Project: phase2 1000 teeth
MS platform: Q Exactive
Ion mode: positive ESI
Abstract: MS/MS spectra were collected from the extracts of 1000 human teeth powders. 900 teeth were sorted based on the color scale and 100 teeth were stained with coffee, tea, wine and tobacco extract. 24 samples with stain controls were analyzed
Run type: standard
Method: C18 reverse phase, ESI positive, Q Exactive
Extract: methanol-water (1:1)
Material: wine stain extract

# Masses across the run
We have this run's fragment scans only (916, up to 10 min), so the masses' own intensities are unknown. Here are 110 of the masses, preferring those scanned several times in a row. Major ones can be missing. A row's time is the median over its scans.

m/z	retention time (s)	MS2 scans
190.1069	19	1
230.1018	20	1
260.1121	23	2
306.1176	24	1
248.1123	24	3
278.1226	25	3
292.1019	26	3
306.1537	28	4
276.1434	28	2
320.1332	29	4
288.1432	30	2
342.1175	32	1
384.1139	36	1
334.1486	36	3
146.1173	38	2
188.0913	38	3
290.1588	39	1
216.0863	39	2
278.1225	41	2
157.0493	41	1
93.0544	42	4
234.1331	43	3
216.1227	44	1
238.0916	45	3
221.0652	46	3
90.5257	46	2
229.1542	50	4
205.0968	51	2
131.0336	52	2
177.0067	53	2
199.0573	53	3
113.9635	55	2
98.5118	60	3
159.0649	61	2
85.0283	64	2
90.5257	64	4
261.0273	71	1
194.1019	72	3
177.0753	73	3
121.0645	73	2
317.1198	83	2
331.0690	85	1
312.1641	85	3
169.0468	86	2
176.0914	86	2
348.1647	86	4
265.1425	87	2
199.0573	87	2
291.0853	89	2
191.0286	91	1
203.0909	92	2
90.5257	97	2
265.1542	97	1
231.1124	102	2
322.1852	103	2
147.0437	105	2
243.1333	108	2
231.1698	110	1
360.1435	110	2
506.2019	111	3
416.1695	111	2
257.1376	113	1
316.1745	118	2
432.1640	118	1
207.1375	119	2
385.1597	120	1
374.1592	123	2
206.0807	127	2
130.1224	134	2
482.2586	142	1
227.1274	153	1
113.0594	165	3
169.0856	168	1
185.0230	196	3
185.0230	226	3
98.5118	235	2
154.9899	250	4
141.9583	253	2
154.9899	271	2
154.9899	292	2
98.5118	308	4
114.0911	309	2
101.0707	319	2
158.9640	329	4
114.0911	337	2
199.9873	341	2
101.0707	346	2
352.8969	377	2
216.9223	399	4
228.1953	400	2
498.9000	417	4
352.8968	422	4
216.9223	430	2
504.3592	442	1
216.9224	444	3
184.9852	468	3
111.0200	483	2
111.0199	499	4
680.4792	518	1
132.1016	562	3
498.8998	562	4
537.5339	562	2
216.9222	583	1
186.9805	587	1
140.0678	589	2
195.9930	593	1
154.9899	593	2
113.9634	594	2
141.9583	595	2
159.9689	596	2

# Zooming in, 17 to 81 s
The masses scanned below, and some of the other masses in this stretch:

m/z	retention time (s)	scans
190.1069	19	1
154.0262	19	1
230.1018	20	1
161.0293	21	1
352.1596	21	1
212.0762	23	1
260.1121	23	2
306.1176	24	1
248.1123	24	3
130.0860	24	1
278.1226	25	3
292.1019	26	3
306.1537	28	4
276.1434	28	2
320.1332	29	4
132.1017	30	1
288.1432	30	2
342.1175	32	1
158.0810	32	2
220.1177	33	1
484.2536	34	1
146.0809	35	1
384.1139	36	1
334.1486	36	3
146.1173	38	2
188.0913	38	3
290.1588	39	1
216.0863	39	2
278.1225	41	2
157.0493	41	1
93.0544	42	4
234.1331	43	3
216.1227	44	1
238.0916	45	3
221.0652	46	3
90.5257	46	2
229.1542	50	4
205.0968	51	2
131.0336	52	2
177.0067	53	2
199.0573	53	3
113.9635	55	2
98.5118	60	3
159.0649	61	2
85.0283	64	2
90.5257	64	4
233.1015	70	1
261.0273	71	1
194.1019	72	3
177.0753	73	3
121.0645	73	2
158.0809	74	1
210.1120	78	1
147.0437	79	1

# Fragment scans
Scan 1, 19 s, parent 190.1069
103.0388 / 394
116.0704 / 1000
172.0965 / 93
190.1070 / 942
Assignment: Composition C8H16NO4+; not identified further. Likely class: Carboxylic acids and derivatives.
Fragment ions: 103.0388 C4H7O3+ (C4H9NO lost) | 116.0704 C5H10NO2+ (C3H6O2 lost) | 172.0965 C8H14NO3+ (H2O lost) | 190.1070 C8H16NO4+ (precursor)

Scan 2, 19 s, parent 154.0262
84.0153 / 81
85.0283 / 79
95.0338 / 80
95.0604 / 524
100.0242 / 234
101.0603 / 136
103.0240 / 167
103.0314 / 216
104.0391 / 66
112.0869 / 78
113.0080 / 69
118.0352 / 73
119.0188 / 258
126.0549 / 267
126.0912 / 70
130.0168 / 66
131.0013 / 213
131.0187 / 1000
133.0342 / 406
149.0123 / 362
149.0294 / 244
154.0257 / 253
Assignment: Best ion formula, uncertain: C5H9KNO2+. Another ion of the same compound would help confirm this. Some main peaks are unassigned, so the spectrum may be mixed.

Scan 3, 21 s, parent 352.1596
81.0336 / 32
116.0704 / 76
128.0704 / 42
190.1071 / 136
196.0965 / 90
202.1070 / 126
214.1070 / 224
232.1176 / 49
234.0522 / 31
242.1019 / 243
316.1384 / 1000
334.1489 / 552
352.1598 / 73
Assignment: Ion C14H26NO9+, likely [M+H]+ of C14H25NO9; structure open. Likely class: Carboxylic acids and derivatives.
Fragment ions: 116.0704 C5H10NO2+ | 128.0704 C6H10NO2+ | 190.1071 C8H16NO4+ | 202.1070 C9H16NO4+ | 214.1070 C10H16NO4+ | 232.1176 C10H18NO5+ | 242.1019 C11H16NO5+ | 316.1384 C14H22NO7+ (2 H2O lost) | 334.1489 C14H24NO8+ (H2O lost) | 352.1598 C14H26NO9+ (precursor)
Possible structures for C14H25NO9 [M+H]+ (probability): O=C(OCC(O)CO)C1CCCN1CC1(O)OC(CO)C(O)C1O (in silico): 0.07 | O=C(CN1CCCC1C(=O)OCC(O)CO)C(O)C(O)C(O)CO (in silico): 0.03 | other: 0.90

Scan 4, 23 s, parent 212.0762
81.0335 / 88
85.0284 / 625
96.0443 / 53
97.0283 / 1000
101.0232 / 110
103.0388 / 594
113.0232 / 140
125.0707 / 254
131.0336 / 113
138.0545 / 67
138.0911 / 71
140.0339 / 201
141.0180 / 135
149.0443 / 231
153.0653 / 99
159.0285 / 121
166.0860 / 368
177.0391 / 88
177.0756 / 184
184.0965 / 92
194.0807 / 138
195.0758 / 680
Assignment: Ion C6H14NO7+, likely [M+H]+ of C6H13NO7; structure open.
Fragment ions: 81.0335 C5H5O+ | 85.0284 C4H5O2+ | 96.0443 C5H6NO+ | 97.0283 C5H5O2+ | 101.0232 C4H5O3+ | 103.0388 C4H7O3+ | 113.0232 C5H5O3+ | 131.0336 C5H7O4+ | 140.0339 C6H6NO3+ | 141.0180 C6H5O4+ | 149.0443 C5H9O5+ (CH5NO2 lost) | 159.0285 C6H7O5+ (2 H2O + NH3 lost) | 177.0391 C6H9O6+ (H2O + NH3 lost)
Possible structures for C6H10O7 [M+NH4]+ (probability): 2,3,4,5-tetrahydroxy-6-oxohexanoic acid, O=CC(O)C(O)C(O)C(O)C(=O)O: 0.10 | Glucuronic acid, O=C(O)C1OC(O)C(O)C(O)C1O: 0.09 | 5-Keto-D-gluconate, O=C(O)C(O)C(O)C(O)C(=O)CO: 0.05 | other: 0.76

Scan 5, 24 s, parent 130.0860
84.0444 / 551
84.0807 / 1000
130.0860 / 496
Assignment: Ion C6H12NO2+, likely [M+H]+ of C6H11NO2; structure open. Likely class: Carboxylic acids and derivatives.
Fragment ions: 84.0444 C4H6NO+ (C2H6O lost) | 84.0807 C5H10N+ (CH2O2 lost) | 130.0860 C6H12NO2+ (precursor)
Possible structures for C6H11NO2 [M+H]+ (probability): cycloleucine, NC1(C(=O)O)CCCC1: 0.34 | 4,4-dimethylazetidine-2-carboxylic acid, CC1(C)CC(C(=O)O)N1: 0.03 | other: 0.63

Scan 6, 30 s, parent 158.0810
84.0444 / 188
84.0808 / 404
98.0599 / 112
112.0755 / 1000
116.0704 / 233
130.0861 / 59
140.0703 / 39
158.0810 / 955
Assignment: Composition C7H12NO3+; not identified further. Likely class: Carboxylic acids and derivatives.
Fragment ions: 84.0444 C4H6NO+ (C3H6O2 lost) | 84.0808 C5H10N+ (C2H2O3 lost) | 98.0599 C5H8NO+ (C2H4O2 lost) | 112.0755 C6H10NO+ (CH2O2 lost) | 116.0704 C5H10NO2+ (C2H2O lost) | 130.0861 C6H12NO2+ (CO lost) | 158.0810 C7H12NO3+ (precursor)
Possible structures (probability): 2-(ethylamino)pentanedioic acid, CCNC(CCC(=O)O)C(=O)O as [M+H-H2O]+: 0.10 | 1-ethyl-5-oxopyrrolidine-2-carboxylic acid, CCN1C(=O)CCC1C(=O)O as [M+H]+: 0.06 | other: 0.84

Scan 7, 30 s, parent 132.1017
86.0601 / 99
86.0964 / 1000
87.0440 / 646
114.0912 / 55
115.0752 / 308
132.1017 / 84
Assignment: Composition C6H14NO2+; not identified further.
Fragment ions: 86.0601 C4H8NO+ (C2H6O lost) | 86.0964 C5H12N+ (CH2O2 lost) | 87.0440 C4H7O2+ (C2H7N lost) | 114.0912 C6H12NO+ (H2O lost) | 115.0752 C6H11O2+ (NH3 lost) | 132.1017 C6H14NO2+ (precursor)

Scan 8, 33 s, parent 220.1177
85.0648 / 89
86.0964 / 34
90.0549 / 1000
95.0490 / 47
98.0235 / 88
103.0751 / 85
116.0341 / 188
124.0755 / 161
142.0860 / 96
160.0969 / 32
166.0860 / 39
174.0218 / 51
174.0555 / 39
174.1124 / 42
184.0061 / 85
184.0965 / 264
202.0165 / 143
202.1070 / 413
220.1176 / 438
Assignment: Level 2: pantothenic acid | C9H17NO5 | [M+H]+ | CC(C)(CO)C(O)C(=O)NCCC(=O)O. (Organic oxygen compounds / Organooxygen compounds).
Fragment ions: 85.0648 C5H9O+ | 86.0964 C5H12N+ | 90.0549 C3H8NO2+ | 95.0490 C6H7O+ | 98.0235 C4H4NO2+ | 103.0751 C5H11O2+ (piece *C(O)C(C)(C)CO) | 116.0341 C4H6NO3+ (piece *C(=O)NCCC(=O)O) | 124.0755 C7H10NO+ | 142.0860 C7H12NO2+ (C2H6O3 lost) | 160.0969 C7H14NO3+ (piece *CNC(=O)C(O)C(C)(C)CO) | 166.0860 C9H12NO2+ (3 H2O lost) | 174.1124 C8H16NO3+ (CH2O2 lost) | 184.0965 C9H14NO3+ (2 H2O lost) | 202.1070 C9H16NO4+ (H2O lost) | 220.1176 C9H18NO5+ (precursor)

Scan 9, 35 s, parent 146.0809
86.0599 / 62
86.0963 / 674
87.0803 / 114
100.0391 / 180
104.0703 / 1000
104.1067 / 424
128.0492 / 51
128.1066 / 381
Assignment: Ion C6H12NO3+, likely [M+H]+ of C6H11NO3; structure open. Likely class: Carboxylic acids and derivatives.
Fragment ions: 86.0599 C4H8NO+ (C2H4O2 lost) | 87.0803 C5H11O+ (CHNO2 lost) | 100.0391 C4H6NO2+ (C2H6O lost) | 104.0703 C4H10NO2+ (C2H2O lost)
Possible structures for C6H11NO3 [M+H]+ (probability): 2-acetamidobutanoic acid, CCC(NC(C)=O)C(=O)O: 0.07 | ethyl 2-acetamidoacetate, CCOC(=O)CNC(C)=O: 0.05 | other: 0.88

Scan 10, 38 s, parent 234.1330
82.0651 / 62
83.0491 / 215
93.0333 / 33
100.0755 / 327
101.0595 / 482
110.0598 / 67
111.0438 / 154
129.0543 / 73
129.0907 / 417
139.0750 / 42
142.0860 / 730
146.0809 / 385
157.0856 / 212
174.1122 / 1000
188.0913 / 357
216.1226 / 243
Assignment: Ion C10H20NO5+, likely [M+H]+ of C10H19NO5; structure open.
Fragment ions: 82.0651 C5H8N+ | 83.0491 C5H7O+ | 100.0755 C5H10NO+ | 101.0595 C5H9O2+ | 110.0598 C6H8NO+ | 111.0438 C6H7O2+ | 129.0543 C6H9O3+ | 129.0907 C7H13O2+ | 139.0750 C8H11O2+ | 142.0860 C7H12NO2+ (C3H8O3 lost) | 146.0809 C6H12NO3+ (C4H8O2 lost) | 157.0856 C8H13O3+ (C2H7NO2 lost) | 174.1122 C8H16NO3+ (C2H4O2 lost) | 188.0913 C8H14NO4+ (C2H6O lost) | 216.1226 C10H18NO4+ (H2O lost)

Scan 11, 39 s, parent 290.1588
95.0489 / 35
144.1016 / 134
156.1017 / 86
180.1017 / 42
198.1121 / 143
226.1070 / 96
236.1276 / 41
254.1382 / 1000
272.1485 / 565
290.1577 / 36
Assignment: Ion C13H24NO6+, likely [M+H]+ of C13H23NO6; structure open. Likely class: Carboxylic acids and derivatives.
Fragment ions: 144.1016 C7H14NO2+ | 156.1017 C8H14NO2+ | 180.1017 C10H14NO2+ | 198.1121 C10H16NO3+ (C3H8O3 lost) | 226.1070 C11H16NO4+ | 236.1276 C13H18NO3+ (3 H2O lost) | 254.1382 C13H20NO4+ (2 H2O lost) | 272.1485 C13H22NO5+ (H2O lost) | 290.1577 C13H24NO6+ (precursor)

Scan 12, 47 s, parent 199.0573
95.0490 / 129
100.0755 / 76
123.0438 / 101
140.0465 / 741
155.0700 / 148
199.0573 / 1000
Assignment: Ion C7H12NaO5+, likely [M+Na]+ of C7H12O5; structure open. Another ion of the same compound would help confirm this.
Fragment ions: 95.0490 C6H7O+ | 123.0438 C7H7O2+ | 140.0465 C7H8O3+• | 199.0573 C7H12NaO5+ (precursor)

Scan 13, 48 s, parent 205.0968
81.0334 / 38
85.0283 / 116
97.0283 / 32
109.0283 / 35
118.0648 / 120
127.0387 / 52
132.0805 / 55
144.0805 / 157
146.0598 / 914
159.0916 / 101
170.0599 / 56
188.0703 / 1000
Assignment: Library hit: Tryptophan; C11H12N2O2; [M+H]+; NC(Cc1c[nH]c2ccccc12)C(=O)O. The isomer O=C(O)CNCc1c[nH]c2ccccc12 fits about as well. Belongs to Indoles and derivatives.
Fragment ions: 118.0648 C8H8N+ (C3H5NO2 lost) | 132.0805 C9H10N+ (C2H3NO2 lost) | 144.0805 C10H10N+ (CH3NO2 lost) | 146.0598 C9H8NO+ (C2H5NO lost) | 159.0916 C10H11N2+ (CH2O2 lost) | 170.0599 C11H8NO+ (H2O + NH3 lost) | 188.0703 C11H10NO2+ (NH3 lost)

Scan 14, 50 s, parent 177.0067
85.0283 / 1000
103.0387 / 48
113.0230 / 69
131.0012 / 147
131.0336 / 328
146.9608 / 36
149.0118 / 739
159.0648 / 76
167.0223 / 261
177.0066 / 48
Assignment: Reads as metal adduct ion. A better scan would help confirm this.

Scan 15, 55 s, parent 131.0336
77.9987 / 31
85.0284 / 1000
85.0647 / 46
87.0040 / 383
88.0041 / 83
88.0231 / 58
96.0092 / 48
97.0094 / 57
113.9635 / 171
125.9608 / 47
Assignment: Ion C5H7O4+, likely [M+H]+ of C5H6O4; structure open.
Fragment ions: 85.0284 C4H5O2+ (CH2O2 lost)
Possible structures for C5H6O4 [M+H]+ (probability): Acetylpyruvic acid, CC(=O)CC(=O)C(=O)O: 0.15 | Citraconic acid, CC(=CC(=O)O)C(=O)O: 0.12 | O=C1CCC(C(=O)O)O1: 0.08 | dioxepane-3,7-dione, O=C1CCCC(=O)OO1: 0.07 | other: 0.58

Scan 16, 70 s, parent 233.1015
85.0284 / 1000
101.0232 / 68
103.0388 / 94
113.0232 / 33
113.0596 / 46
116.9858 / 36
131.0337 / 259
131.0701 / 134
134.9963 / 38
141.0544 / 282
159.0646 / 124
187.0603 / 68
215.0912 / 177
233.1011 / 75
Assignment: Composition C10H17O6+; not identified further.
Fragment ions: 85.0284 C4H5O2+ | 101.0232 C4H5O3+ | 103.0388 C4H7O3+ | 113.0596 C6H9O2+ | 131.0337 C5H7O4+ | 131.0701 C6H11O3+ | 141.0544 C7H9O3+ (C3H8O3 lost) | 159.0646 C7H11O4+ (C3H6O2 lost) | 187.0603 C8H11O5+ (C2H6O lost) | 215.0912 C10H15O5+ (H2O lost) | 233.1011 C10H17O6+ (precursor)

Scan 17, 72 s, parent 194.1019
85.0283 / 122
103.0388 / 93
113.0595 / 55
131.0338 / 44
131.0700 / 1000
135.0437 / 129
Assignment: Composition C7H16NO5+; not identified further.
Fragment ions: 85.0283 C4H5O2+ | 103.0388 C4H7O3+ (C3H9NO2 lost) | 113.0595 C6H9O2+ | 131.0338 C5H7O4+ | 131.0700 C6H11O3+ (CH5NO2 lost)

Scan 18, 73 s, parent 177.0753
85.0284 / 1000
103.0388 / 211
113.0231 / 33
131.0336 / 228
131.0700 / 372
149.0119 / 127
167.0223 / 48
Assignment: Ion C7H13O5+, likely [M+H]+ of C7H12O5; structure open.
Fragment ions: 85.0284 C4H5O2+ (C3H8O3 lost) | 103.0388 C4H7O3+ (C3H6O2 lost) | 131.0336 C5H7O4+ (C2H6O lost) | 131.0700 C6H11O3+ (CH2O2 lost)

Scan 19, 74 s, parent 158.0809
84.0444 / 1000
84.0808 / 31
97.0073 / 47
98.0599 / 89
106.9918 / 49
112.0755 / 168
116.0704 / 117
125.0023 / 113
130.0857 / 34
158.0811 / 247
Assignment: Composition C7H12NO3+; not identified further.
Fragment ions: 84.0444 C4H6NO+ (C3H6O2 lost) | 98.0599 C5H8NO+ (C2H4O2 lost) | 112.0755 C6H10NO+ (CH2O2 lost) | 116.0704 C5H10NO2+ (C2H2O lost) | 158.0811 C7H12NO3+ (precursor)

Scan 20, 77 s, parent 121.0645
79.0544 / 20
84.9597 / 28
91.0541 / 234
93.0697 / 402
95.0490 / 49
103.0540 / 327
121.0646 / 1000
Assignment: Composition C8H9O+; not identified further.
Fragment ions: 79.0544 C6H7+ (C2H2O lost) | 91.0541 C7H7+ (CH2O lost) | 93.0697 C7H9+ (CO lost) | 95.0490 C6H7O+ (C2H2 lost) | 103.0540 C8H7+ (H2O lost) | 121.0646 C8H9O+ (precursor)

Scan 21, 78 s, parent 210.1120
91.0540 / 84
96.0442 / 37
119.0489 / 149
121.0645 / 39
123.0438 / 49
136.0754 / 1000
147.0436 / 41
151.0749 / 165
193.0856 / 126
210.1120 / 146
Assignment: Tyrosine ethyl ester, C11H15NO3, [M+H]+, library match (level 2). SMILES c1cc(CC(N)C(=O)OCC)ccc1O. Compound class: Organic acids and derivatives / Carboxylic acids and derivatives.
Fragment ions: 91.0540 C7H7+ benzyl/tropylium | 119.0489 C8H7O+ (C3H9NO2 lost) | 121.0645 C8H9O+ (C3H7NO2 lost) | 123.0438 C7H7O2+ (C4H9NO lost) | 136.0754 C8H10NO+ tyrosine immonium | 147.0436 C9H7O2+ | 151.0749 C9H11O2+ (C2H5NO lost) | 193.0856 C11H13O3+ (NH3 lost) | 210.1120 C11H16NO3+ (precursor)

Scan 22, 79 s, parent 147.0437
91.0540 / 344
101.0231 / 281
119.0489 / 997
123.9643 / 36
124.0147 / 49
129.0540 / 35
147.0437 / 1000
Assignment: Composition C9H7O2+; not identified further.
Fragment ions: 91.0540 C7H7+ (C2O2 lost) | 119.0489 C8H7O+ (CO lost) | 147.0437 C9H7O2+ (precursor)

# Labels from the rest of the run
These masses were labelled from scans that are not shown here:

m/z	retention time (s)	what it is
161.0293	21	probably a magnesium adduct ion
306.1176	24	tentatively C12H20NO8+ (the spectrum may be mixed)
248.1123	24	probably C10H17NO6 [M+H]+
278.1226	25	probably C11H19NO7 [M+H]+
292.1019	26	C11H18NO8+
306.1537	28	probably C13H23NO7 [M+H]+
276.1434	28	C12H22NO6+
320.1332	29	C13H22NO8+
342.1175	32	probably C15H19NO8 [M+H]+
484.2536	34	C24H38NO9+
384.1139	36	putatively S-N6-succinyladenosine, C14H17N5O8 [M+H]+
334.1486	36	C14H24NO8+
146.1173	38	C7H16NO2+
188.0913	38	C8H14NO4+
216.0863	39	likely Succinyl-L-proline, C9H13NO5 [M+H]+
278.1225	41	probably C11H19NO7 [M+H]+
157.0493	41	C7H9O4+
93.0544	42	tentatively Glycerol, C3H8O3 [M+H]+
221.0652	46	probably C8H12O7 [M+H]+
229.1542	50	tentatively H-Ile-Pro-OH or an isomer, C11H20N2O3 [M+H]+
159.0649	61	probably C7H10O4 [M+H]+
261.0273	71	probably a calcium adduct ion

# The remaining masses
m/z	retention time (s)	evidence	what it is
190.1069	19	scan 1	C8H16NO4+
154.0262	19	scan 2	tentatively C5H9KNO2+ (the spectrum may be mixed)
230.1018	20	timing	probably [M+H-H2O]+ of the molecule that gives 248.1123 (C10H17NO6)
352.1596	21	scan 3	probably C14H25NO9 [M+H]+
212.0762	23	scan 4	probably C6H13NO7 [M+H]+
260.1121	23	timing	probably [M+H-H2O]+ of the molecule that gives 278.1226 (C11H19NO7)
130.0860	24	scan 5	probably C6H11NO2 [M+H]+
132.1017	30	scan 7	C6H14NO2+
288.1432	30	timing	probably [M+H-H2O]+ of the molecule that gives 306.1537 (C13H23NO7)
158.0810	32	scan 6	C7H12NO3+
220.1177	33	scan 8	putatively pantothenic acid, C9H17NO5 [M+H]+
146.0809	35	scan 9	probably C6H11NO3 [M+H]+
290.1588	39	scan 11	probably C13H23NO6 [M+H]+
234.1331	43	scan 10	probably C10H19NO5 [M+H]+
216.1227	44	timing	probably [M+H-H2O]+ of the molecule that gives 234.1331 (C10H19NO5)
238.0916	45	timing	probably [M+NH4]+ of the molecule that gives 221.0652 (C8H12O7)
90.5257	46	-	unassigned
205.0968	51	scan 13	putatively Tryptophan or an isomer, C11H12N2O2 [M+H]+
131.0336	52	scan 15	probably C5H6O4 [M+H]+
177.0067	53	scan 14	probably a metal adduct ion
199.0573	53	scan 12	probably C7H12O5 [M+Na]+
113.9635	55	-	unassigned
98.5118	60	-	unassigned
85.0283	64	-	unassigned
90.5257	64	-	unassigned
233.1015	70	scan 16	C10H17O6+
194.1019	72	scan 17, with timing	probably [M+NH4]+ of the molecule that gives 177.0753 (C7H12O5)
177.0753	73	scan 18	probably C7H12O5 [M+H]+
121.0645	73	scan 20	C8H9O+
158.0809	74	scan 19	C7H12NO3+
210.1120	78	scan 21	putatively Tyrosine ethyl ester, C11H15NO3 [M+H]+
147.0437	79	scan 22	C9H7O2+

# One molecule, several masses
- At 24 s, 2 masses probably come from one molecule, C10H17NO6: 248.1123 [M+H]+ and 230.1018 [M+H-H2O]+.
- At 25 s, 2 masses probably come from one molecule, C11H19NO7: 278.1226 [M+H]+ and 260.1121 [M+H-H2O]+.
- At 28 s, 2 masses probably come from one molecule, C13H23NO7: 306.1537 [M+H]+ and 288.1432 [M+H-H2O]+.
- At 43 s, 2 masses probably come from one molecule, C10H19NO5: 234.1331 [M+H]+ and 216.1227 [M+H-H2O]+.
- At 46 s, 2 masses probably come from one molecule, C8H12O7: 221.0652 [M+H]+ and 238.0916 [M+NH4]+.
- At 73 s, 2 masses probably come from one molecule, C7H12O5: 177.0753 [M+H]+ and 194.1019 [M+NH4]+.